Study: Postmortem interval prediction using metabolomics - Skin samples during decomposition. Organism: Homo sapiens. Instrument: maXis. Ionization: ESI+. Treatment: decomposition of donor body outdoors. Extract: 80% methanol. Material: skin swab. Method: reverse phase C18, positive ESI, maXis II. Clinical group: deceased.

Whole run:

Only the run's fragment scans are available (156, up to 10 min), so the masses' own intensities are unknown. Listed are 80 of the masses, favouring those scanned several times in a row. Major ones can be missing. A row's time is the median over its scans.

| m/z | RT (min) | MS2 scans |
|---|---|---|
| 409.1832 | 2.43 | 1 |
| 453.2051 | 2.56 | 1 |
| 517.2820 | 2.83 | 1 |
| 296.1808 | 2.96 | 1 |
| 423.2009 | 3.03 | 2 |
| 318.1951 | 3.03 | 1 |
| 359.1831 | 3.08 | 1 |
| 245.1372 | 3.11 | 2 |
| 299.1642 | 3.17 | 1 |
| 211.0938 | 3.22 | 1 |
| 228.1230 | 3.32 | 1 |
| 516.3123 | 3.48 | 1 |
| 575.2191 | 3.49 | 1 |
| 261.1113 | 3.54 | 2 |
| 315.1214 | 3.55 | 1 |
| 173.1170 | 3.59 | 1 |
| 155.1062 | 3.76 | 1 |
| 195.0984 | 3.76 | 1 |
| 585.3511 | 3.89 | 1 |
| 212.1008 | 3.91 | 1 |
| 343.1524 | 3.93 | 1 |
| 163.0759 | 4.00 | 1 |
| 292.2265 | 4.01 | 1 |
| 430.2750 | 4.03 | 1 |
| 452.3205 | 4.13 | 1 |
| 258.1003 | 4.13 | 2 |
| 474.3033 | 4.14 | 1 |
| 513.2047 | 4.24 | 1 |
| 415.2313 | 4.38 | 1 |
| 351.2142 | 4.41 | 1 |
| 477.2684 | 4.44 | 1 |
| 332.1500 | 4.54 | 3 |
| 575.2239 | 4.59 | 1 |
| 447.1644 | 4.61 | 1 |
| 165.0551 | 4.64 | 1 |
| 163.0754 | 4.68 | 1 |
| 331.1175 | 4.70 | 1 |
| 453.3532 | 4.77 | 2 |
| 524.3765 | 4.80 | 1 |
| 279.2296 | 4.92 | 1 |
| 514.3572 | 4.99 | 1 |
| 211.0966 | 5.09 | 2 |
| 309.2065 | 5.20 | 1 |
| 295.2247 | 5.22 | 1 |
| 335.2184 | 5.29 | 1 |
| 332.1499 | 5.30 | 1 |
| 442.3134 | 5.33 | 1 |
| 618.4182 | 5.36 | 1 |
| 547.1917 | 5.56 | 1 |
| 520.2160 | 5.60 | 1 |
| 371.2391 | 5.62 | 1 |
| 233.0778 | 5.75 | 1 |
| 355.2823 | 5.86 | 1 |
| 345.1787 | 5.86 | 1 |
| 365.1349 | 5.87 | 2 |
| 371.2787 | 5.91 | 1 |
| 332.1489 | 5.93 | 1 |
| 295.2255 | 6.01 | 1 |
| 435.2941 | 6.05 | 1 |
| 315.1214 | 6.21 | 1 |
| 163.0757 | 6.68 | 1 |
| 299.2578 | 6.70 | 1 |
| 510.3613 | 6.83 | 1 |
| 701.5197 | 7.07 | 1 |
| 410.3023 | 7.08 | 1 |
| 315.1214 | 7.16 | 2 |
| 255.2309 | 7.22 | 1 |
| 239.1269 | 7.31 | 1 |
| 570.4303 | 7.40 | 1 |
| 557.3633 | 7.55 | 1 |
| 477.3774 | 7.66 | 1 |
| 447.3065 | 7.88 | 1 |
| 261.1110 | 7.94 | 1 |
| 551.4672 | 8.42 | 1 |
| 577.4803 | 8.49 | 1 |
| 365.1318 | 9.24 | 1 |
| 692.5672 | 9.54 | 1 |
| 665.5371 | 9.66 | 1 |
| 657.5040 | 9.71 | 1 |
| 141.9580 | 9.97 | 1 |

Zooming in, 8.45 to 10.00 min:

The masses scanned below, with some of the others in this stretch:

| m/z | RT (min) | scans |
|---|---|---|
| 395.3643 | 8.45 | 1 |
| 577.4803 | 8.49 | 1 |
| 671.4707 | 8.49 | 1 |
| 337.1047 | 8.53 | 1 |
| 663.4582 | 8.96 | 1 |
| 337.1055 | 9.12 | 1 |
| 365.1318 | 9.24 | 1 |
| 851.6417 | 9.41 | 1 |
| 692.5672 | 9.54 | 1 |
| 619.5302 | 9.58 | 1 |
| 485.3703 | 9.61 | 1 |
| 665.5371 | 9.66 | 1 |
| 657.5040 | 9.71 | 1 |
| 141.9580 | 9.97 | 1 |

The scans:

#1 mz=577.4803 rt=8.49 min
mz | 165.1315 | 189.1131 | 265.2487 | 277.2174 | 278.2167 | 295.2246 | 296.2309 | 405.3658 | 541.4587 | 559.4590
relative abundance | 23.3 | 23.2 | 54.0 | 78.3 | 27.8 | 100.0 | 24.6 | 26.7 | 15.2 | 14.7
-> Ion formula probably C36H65O5+. This scan alone may not settle the call. Some main peaks are unassigned, so the spectrum may be mixed.

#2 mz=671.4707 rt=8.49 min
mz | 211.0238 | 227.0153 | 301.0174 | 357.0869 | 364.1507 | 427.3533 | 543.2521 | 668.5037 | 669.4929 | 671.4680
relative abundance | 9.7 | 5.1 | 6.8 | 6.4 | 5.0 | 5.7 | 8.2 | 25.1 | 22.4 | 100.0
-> Unknown.

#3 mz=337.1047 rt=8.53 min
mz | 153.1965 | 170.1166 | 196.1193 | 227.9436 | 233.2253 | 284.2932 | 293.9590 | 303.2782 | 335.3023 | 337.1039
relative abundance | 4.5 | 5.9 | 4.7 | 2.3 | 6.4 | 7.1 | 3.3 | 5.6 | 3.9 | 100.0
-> Ion formula probably C18H18NaO5+. Another ion of the same compound would help confirm this.

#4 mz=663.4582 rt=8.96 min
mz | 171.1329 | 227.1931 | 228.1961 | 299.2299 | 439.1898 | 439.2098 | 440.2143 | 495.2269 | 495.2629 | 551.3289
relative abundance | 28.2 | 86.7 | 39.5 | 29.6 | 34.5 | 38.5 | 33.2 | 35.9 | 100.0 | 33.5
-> Ion formula probably C42H64O4P+. This scan alone may not settle the call.

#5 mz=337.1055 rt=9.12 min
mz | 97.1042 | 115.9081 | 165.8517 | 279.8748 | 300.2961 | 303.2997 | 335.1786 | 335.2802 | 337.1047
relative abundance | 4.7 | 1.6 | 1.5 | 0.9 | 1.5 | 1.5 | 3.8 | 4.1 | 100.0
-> Ion formula probably C18H18NaO5+. Another ion of the same compound would help confirm this.

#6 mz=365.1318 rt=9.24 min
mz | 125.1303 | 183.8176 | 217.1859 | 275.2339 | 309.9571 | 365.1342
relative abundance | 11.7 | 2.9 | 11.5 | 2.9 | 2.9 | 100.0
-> Ion formula probably C20H22NaO5+. Another ion of the same compound would help confirm this.

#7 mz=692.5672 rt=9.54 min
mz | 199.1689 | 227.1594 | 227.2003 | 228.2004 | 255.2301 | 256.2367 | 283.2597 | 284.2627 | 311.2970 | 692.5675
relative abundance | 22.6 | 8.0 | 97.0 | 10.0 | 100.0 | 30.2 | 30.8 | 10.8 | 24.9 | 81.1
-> C38H78NO9+; most likely C38H74O9 as [M+NH4]+. No structure assigned. Confidence 0.88.
Annotated peaks:
199.1689 = C12H23O2+
227.2003 = C14H27O2+
255.2301 = C16H31O2+
311.2970 = C20H39O2+
692.5675 = C38H78NO9+ (precursor)
Structure candidates for C38H74O9 [M+NH4]+, most likely first:
CCCCCCCCCCCCCC(=O)OCCOCCOCCOCCOCCOCCOC(=O)CCCCCCCCCCC (in silico) (0.22)
something else (0.78)

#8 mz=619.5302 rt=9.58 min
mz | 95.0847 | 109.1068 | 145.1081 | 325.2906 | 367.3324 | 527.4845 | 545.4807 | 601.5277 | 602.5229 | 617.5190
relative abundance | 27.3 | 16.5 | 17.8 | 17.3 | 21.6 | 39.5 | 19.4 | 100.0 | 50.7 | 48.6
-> Ion formula probably C39H71O5+. This scan alone may not settle the call.

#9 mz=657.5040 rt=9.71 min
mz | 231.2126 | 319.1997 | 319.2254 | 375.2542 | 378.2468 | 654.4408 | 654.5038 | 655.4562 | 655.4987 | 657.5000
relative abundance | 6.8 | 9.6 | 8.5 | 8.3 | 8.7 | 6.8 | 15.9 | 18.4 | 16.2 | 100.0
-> Ion formula probably C39H70NaO6+. Another ion of the same compound would help confirm this.

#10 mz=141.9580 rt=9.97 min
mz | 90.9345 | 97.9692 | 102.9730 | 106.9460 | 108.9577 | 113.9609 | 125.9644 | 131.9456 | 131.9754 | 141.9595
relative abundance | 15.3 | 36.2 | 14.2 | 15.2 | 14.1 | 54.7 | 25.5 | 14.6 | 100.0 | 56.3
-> Reads as inorganic or metal-containing ion. This scan alone may not settle the call. Confidence 0.78.

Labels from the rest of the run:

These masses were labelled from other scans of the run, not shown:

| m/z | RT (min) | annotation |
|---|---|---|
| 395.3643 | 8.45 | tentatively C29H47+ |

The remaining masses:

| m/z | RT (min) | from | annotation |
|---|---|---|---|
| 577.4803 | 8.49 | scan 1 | tentatively C36H65O5+ (the spectrum may be mixed) |
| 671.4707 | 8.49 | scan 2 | unknown |
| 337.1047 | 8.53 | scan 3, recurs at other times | tentatively C18H18NaO5+ (perhaps background, or a peak's tail) |
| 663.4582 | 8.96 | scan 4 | tentatively C42H64O4P+ |
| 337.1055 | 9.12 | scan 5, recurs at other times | tentatively C18H18NaO5+ (perhaps background, or a peak's tail) |
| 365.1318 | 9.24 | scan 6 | tentatively C20H22NaO5+ |
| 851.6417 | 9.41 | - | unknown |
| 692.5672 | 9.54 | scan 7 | probably C38H74O9 [M+NH4]+ |
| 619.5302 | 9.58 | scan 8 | tentatively C39H71O5+ |
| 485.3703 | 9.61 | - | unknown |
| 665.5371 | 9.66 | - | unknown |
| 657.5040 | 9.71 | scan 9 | tentatively C39H70NaO6+ |
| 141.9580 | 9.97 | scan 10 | probably an inorganic or metal-containing ion |